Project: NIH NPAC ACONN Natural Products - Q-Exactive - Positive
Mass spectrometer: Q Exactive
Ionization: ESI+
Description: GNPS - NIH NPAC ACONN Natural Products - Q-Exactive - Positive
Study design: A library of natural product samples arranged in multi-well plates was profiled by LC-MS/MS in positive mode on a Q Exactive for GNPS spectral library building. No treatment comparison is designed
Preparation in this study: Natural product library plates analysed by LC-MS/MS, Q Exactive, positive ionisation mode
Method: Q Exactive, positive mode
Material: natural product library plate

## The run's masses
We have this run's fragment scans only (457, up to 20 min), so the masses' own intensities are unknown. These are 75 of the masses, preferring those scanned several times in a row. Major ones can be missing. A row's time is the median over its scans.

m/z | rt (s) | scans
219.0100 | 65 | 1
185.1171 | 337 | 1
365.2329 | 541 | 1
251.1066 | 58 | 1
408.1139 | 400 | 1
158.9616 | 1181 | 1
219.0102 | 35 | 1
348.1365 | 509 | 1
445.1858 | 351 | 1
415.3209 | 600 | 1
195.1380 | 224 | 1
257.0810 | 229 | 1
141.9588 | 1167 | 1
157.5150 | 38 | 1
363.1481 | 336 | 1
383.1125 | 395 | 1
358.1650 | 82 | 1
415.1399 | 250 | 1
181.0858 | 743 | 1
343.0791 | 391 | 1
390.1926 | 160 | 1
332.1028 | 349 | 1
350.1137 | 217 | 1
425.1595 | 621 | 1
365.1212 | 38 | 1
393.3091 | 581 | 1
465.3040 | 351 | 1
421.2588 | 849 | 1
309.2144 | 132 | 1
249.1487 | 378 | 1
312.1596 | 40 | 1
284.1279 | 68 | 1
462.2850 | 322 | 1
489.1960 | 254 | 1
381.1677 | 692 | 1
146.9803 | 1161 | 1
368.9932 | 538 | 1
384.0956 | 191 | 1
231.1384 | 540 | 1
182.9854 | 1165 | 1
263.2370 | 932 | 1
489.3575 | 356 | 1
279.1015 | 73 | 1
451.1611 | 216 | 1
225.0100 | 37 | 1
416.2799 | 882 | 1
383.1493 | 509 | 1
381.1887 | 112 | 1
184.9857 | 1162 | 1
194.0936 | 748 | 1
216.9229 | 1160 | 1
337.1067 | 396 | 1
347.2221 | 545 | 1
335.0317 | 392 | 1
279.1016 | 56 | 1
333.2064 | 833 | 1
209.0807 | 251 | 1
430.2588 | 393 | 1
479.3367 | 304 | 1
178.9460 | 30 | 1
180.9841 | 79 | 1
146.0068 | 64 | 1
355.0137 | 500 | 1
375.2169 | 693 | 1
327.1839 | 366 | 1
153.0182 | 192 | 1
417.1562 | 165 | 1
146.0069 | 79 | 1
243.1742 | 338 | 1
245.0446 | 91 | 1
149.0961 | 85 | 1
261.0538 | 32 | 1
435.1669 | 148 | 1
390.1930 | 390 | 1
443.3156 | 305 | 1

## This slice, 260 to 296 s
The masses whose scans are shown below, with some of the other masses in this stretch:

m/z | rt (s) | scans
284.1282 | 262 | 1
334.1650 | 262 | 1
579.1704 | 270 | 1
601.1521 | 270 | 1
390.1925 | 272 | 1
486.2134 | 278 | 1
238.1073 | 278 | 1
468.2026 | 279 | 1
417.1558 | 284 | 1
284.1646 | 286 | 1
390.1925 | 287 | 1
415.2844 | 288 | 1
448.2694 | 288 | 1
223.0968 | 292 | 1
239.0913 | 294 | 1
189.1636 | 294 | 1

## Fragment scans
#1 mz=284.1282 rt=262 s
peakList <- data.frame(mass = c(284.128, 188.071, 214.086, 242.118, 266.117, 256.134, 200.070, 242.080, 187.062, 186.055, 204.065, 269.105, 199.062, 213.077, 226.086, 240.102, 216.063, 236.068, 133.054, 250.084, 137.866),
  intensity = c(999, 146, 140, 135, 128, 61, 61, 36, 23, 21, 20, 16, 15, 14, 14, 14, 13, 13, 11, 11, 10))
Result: The ion is C17H18NO3+. (p = 0.99).
Annotated peaks:
- m/z 284.128 C17H18NO3+ precursor
- m/z 269.105 C16H15NO3+•
- m/z 266.117 C17H16NO2+ (loss of H2O)
- m/z 256.134 C16H18NO2+ (loss of CO)
- m/z 242.118 C15H16NO2+ (loss of C2H2O)
- m/z 240.102 C15H14NO2+ (loss of C2H4O)
- m/z 226.086 C14H12NO2+ (loss of C3H6O)
- m/z 214.086 C13H12NO2+ (loss of C4H6O)
- m/z 204.065 C11H10NO3+ (loss of C6H8)
- m/z 200.070 C12H10NO2+ (loss of C5H8O)
- m/z 199.062 C12H9NO2+•
- m/z 188.071 C11H10NO2+ (loss of C6H8O)
- m/z 186.055 C11H8NO2+ (loss of C6H10O)

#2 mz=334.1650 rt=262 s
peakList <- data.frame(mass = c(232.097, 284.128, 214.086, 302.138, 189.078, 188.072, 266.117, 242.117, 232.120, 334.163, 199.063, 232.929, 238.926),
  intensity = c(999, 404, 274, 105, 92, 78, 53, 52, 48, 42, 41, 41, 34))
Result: The ion is C18H24NO5+. (p = 0.98). Likely class: Furopyridines.
Annotated peaks:
- m/z 334.163 C18H24NO5+ precursor
- m/z 302.138 C17H20NO4+ (loss of CH4O)
- m/z 284.128 C17H18NO3+
- m/z 266.117 C17H16NO2+
- m/z 242.117 C15H16NO2+ (loss of C3H8O3)
- m/z 232.097 C13H14NO3+
- m/z 214.086 C13H12NO2+
- m/z 188.072 C11H10NO2+

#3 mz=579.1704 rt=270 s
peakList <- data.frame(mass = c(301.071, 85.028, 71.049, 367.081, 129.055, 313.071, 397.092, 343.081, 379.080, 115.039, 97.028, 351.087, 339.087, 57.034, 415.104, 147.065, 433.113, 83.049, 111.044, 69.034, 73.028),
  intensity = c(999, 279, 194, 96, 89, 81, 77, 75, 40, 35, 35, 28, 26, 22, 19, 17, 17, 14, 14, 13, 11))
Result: [M+H]+ of C27H30O14; a weak lead is COc1cc(O)c2c(=O)c(OC3OCC(O)C(O)C3OC3OC(C)C(O)C(O)C3O)c(-c3ccc(O)cc3)oc2c1 or something close to it. (p = 0.51). Likely class: Flavonoids.
Structure candidates for C27H30O14 [M+H]+, most likely first:
- COc1cc(O)c2c(=O)c(OC3OCC(O)C(O)C3OC3OC(C)C(O)C(O)C3O)c(-c3ccc(O)cc3)oc2c1: 15%
- COc1cc(O)c2c(=O)c(OC3OC(CO)C(O)C3OC3OC(C)C(O)C(O)C3O)c(-c3ccc(O)cc3)oc2c1: 9%
- something else: 76%
Annotated peaks:
- m/z 397.092 C21H17O8+
- m/z 367.081 C20H15O7+
- m/z 343.081 C18H15O7+
- m/z 313.071 C17H13O6+
- m/z 301.071 C16H13O6+
- m/z 129.055 C6H9O3+
- m/z 85.028 C4H5O2+
- m/z 71.049 C4H7O+

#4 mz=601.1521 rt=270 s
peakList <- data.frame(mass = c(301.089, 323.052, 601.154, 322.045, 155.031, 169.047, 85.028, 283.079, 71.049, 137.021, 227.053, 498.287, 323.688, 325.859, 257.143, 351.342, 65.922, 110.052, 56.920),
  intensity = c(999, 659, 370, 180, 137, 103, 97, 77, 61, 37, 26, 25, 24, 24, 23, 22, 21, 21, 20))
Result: Comes out with scan 3, and the two masses fit one molecule, C27H30O14, as [M+H]+ there and [M+Na]+ here. From this scan alone: C27H30O14, [M+Na]+, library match (level 2). SMILES COc1cc(O)c2c(=O)c(OC3OC(CO)C(O)C3OC3OC(C)C(O)C(O)C3O)c(-c3ccc(O)cc3)oc2c1 No standard was run, so an isomer is possible. (Phenylpropanoids and polyketides > Flavonoids).
Annotated peaks:
- m/z 601.154 C27H30NaO14+ precursor
- m/z 323.052 C16H12NaO6+
- m/z 322.045 C16H11NaO6+•
- m/z 301.089 C11H18NaO8+
- m/z 283.079 C11H16NaO7+
- m/z 227.053 C8H12NaO6+
- m/z 169.047 C6H10NaO4+
- m/z 155.031 C5H8NaO4+
- m/z 137.021 C5H6NaO3+
- m/z 85.028 C4H5O2+
- m/z 71.049 C4H7O+

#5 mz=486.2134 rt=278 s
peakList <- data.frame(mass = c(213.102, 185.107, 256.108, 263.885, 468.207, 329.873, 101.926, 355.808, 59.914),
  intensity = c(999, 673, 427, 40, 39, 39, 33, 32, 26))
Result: Tentative composition C27H28N5O4+. Another ion of the same compound would help confirm this. (p = 0.77).
Annotated peaks:
- m/z 256.108 C14H14N3O2+
- m/z 213.102 C13H13N2O+
- m/z 185.107 C12H13N2+

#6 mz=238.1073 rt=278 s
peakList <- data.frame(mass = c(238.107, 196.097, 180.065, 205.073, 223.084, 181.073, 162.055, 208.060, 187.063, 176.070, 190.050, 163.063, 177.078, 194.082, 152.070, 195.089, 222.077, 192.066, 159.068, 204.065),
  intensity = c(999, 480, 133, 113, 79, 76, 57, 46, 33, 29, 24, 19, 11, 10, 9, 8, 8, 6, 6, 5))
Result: The ion is C12H16NO4+. (p = 0.99).
Annotated peaks:
- m/z 238.107 C12H16NO4+ precursor
- m/z 223.084 C11H13NO4+•
- m/z 208.060 C10H10NO4+ (loss of C2H6)
- m/z 205.073 C11H11NO3+•
- m/z 196.097 C10H14NO3+ (loss of C2H2O)
- m/z 190.050 C10H8NO3+
- m/z 181.073 C9H11NO3+•
- m/z 180.065 C9H10NO3+ (loss of C3H6O)
- m/z 176.070 C10H10NO2+ (loss of C2H6O2)
- m/z 162.055 C9H8NO2+ (loss of C3H8O2)

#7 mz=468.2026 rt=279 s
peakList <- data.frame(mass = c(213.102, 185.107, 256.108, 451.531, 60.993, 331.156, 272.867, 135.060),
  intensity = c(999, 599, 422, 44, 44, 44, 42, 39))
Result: Tentative composition C27H26N5O3+. (p = 0.84).
Annotated peaks:
- m/z 331.156 C20H19N4O+
- m/z 256.108 C14H14N3O2+
- m/z 213.102 C13H13N2O+
- m/z 185.107 C12H13N2+
- m/z 60.993 CHO3+

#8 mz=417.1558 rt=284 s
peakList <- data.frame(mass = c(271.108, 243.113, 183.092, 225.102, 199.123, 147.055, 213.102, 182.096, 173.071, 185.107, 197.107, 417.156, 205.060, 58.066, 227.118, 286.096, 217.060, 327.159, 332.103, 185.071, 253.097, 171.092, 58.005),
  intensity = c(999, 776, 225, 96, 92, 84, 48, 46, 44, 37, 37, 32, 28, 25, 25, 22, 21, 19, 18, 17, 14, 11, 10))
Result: The ion is C23H21N4O4+. (p = 0.98). Likely class: Diazanaphthalenes.
Annotated peaks:
- m/z 417.156 C23H21N4O4+ precursor
- m/z 271.108 C15H15N2O3+
- m/z 243.113 C14H15N2O2+
- m/z 225.102 C14H13N2O+
- m/z 213.102 C13H13N2O+
- m/z 199.123 C13H15N2+
- m/z 183.092 C12H11N2+
- m/z 182.096 C13H12N+
- m/z 173.071 C10H9N2O+
- m/z 147.055 C8H7N2O+

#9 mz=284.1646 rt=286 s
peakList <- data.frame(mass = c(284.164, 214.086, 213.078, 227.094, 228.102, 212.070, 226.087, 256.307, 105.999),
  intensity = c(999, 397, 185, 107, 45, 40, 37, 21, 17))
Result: The ion is C18H22NO2+. (p = 0.96).
Structure candidates for C18H21NO2 [M+H]+, most likely first:
- Cc1cc2c(cc1O)[nH]c1ccc(O)c(CCC(C)C)c12 (in silico): 17%
- something else: 83%
Annotated peaks:
- m/z 284.164 C18H22NO2+ precursor
- m/z 228.102 C14H14NO2+ (loss of C4H8)
- m/z 227.094 C14H13NO2+•
- m/z 226.087 C14H12NO2+ (loss of C4H10)
- m/z 214.086 C13H12NO2+ (loss of C5H10)
- m/z 213.078 C13H11NO2+•
- m/z 212.070 C13H10NO2+ (loss of C5H12)

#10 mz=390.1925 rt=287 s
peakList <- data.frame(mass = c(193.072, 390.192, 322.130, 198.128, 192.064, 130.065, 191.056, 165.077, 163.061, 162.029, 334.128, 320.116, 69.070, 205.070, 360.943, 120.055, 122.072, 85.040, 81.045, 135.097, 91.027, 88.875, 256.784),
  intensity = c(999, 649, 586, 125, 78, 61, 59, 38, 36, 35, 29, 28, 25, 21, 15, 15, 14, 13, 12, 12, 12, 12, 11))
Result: C22H23N5O2, seen as [M+H]+. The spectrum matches Roquefortine C, C=CC(C)(C)C12CC3C(=O)NC(=Cc4cnc[nH]4)C(=O)N3C1Nc1ccccc12 (MSI level 2). (Organoheterocyclic compounds > Indoles and derivatives).
Annotated peaks:
- m/z 390.192 C22H24N5O2+ precursor
- m/z 322.130 C17H16N5O2+ from *C12CC3C(=O)NC(=Cc4cnc[nH]4)C(=O)N3C1Nc1ccccc12
- m/z 198.128 C14H16N+
- m/z 193.072 C8H9N4O2+
- m/z 191.056 C8H7N4O2+
- m/z 165.077 C7H9N4O+
- m/z 163.061 C7H7N4O+
- m/z 162.029 C7H4N3O2+
- m/z 130.065 C9H8N+
- m/z 120.055 C6H6N3+
- m/z 85.040 C3H5N2O+
- m/z 81.045 C4H5N2+
- m/z 69.070 C5H9+ from *C(C)(C)C=C

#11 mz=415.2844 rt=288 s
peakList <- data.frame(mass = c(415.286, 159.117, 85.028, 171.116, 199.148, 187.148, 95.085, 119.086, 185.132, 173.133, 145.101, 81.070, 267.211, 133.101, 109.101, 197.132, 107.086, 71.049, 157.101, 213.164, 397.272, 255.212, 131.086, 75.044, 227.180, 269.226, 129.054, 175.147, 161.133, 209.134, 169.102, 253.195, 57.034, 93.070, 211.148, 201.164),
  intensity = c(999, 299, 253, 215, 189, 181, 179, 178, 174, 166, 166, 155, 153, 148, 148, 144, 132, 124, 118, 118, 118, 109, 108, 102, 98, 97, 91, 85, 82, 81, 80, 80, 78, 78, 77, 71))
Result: The ion is C26H39O4+. (p = 0.99).
Annotated peaks:
- m/z 415.286 C26H39O4+ precursor
- m/z 397.272 C26H37O3+ (loss of H2O)
- m/z 269.226 C20H29+
- m/z 267.211 C20H27+
- m/z 255.212 C19H27+
- m/z 253.195 C19H25+
- m/z 227.180 C17H23+
- m/z 213.164 C16H21+
- m/z 211.148 C16H19+
- m/z 201.164 C15H21+
- m/z 199.148 C15H19+
- m/z 197.132 C15H17+
- m/z 187.148 C14H19+
- m/z 185.132 C14H17+
- m/z 173.133 C13H17+
- m/z 171.116 C13H15+
- m/z 169.102 C13H13+
- m/z 161.133 C12H17+
- m/z 159.117 C12H15+
- m/z 157.101 C12H13+
- m/z 145.101 C11H13+
- m/z 133.101 C10H13+
- m/z 131.086 C10H11+
- m/z 129.054 C6H9O3+
- m/z 119.086 C9H11+
- m/z 109.101 C8H13+
- m/z 107.086 C8H11+
- m/z 95.085 C7H11+
- m/z 93.070 C7H9+
- m/z 85.028 C4H5O2+
- m/z 81.070 C6H9+
- m/z 75.044 C3H7O2+
- m/z 71.049 C4H7O+
- m/z 57.034 C3H5O+

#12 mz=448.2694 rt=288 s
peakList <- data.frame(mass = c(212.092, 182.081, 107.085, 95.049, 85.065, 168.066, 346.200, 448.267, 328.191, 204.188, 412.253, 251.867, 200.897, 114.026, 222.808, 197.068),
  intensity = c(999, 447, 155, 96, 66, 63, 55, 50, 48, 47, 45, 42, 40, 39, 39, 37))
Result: Ion C25H38NO6+, likely [M+H]+ of C25H37NO6; structure open. (p = 0.90).
Annotated peaks:
- m/z 448.267 C25H38NO6+ precursor
- m/z 346.200 C20H28NO4+
- m/z 328.191 C20H26NO3+
- m/z 212.092 C10H14NO4+
- m/z 182.081 C9H12NO3+
- m/z 168.066 C8H10NO3+
- m/z 107.085 C8H11+
- m/z 95.049 C6H7O+
- m/z 85.065 C5H9O+

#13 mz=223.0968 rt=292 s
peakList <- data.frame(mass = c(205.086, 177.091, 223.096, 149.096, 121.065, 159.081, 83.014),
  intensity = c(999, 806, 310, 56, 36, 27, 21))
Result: Ion C12H15O4+, likely [M+H]+ of C12H14O4; structure open. (p = 0.97).
Annotated peaks:
- m/z 223.096 C12H15O4+ precursor
- m/z 205.086 C12H13O3+ (loss of H2O)
- m/z 177.091 C11H13O2+ (loss of CH2O2)
- m/z 149.096 C10H13O+ (loss of C2H2O3)

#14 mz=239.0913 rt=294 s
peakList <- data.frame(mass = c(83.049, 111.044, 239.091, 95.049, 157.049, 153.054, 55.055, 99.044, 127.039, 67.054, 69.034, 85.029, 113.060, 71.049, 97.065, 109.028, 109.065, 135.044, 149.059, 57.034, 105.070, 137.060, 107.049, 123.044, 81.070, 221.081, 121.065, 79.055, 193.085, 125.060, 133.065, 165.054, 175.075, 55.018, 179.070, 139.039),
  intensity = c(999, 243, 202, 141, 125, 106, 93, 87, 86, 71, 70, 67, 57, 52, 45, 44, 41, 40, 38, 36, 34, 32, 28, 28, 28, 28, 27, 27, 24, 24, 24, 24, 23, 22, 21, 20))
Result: The ion is C12H15O5+. (p = 0.96).
Annotated peaks:
- m/z 239.091 C12H15O5+ precursor
- m/z 157.049 C7H9O4+ (loss of C5H6O)
- m/z 153.054 C8H9O3+ (loss of C4H6O2)
- m/z 135.044 C8H7O2+
- m/z 127.039 C6H7O3+
- m/z 113.060 C6H9O2+
- m/z 111.044 C6H7O2+
- m/z 109.065 C7H9O+
- m/z 109.028 C6H5O2+
- m/z 99.044 C5H7O2+
- m/z 97.065 C6H9O+
- m/z 95.049 C6H7O+
- m/z 85.029 C4H5O2+
- m/z 83.049 C5H7O+
- m/z 71.049 C4H7O+
- m/z 69.034 C4H5O+
- m/z 67.054 C5H7+
- m/z 55.055 C4H7+

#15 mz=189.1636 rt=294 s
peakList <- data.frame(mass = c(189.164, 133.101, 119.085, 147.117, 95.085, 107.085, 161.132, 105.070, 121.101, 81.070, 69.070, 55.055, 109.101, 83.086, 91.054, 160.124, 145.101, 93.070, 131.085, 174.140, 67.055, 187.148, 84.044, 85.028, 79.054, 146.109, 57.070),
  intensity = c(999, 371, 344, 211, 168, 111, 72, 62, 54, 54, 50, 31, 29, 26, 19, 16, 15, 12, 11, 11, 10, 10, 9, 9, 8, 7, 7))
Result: The ion is C14H21+. (p = 1.00).
Annotated peaks:
- m/z 189.164 C14H21+ precursor
- m/z 161.132 C12H17+ (loss of C2H4)
- m/z 147.117 C11H15+ (loss of C3H6)
- m/z 145.101 C11H13+ (loss of C3H8)
- m/z 133.101 C10H13+ (loss of C4H8)
- m/z 121.101 C9H13+ (loss of C5H8)
- m/z 119.085 C9H11+ (loss of C5H10)
- m/z 109.101 C8H13+ (loss of C6H8)
- m/z 107.085 C8H11+ (loss of C6H10)
- m/z 105.070 C8H9+ (loss of C6H12)
- m/z 95.085 C7H11+ (loss of C7H10)
- m/z 91.054 C7H7+ (loss of C7H14)
- m/z 83.086 C6H11+
- m/z 81.070 C6H9+
- m/z 69.070 C5H9+
- m/z 55.055 C4H7+

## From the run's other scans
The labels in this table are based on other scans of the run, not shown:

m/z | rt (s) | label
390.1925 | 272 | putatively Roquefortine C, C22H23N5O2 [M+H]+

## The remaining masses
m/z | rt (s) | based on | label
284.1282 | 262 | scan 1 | C17H18NO3+
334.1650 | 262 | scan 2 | C18H24NO5+
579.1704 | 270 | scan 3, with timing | tentatively COc1cc(O)c2c(=O)c(OC3OCC(O)C(O)C3OC3OC(C)C(O)C(O)C3O)c(-c3ccc(O)cc3)oc2c1 or an isomer, C27H30O14 [M+H]+, though it may just be [M+H]+ of the molecule that gives 601.1521 (C27H30O14)
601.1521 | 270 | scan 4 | putatively COc1cc(O)c2c(=O)c(OC3OC(CO)C(O)C3OC3OC(C)C(O)C(O)C3O)c(-c3ccc(O)cc3)oc2c1 or an isomer, C27H30O14 [M+Na]+
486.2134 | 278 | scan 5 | tentatively C27H28N5O4+
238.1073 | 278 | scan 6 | C12H16NO4+
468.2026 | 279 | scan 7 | tentatively C27H26N5O3+
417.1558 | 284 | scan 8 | C23H21N4O4+
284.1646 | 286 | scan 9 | C18H22NO2+
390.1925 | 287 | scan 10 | putatively Roquefortine C, C22H23N5O2 [M+H]+
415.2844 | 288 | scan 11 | C26H39O4+
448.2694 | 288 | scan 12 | probably C25H37NO6 [M+H]+
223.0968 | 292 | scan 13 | probably C12H14O4 [M+H]+
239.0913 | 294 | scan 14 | C12H15O5+
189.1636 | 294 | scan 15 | C14H21+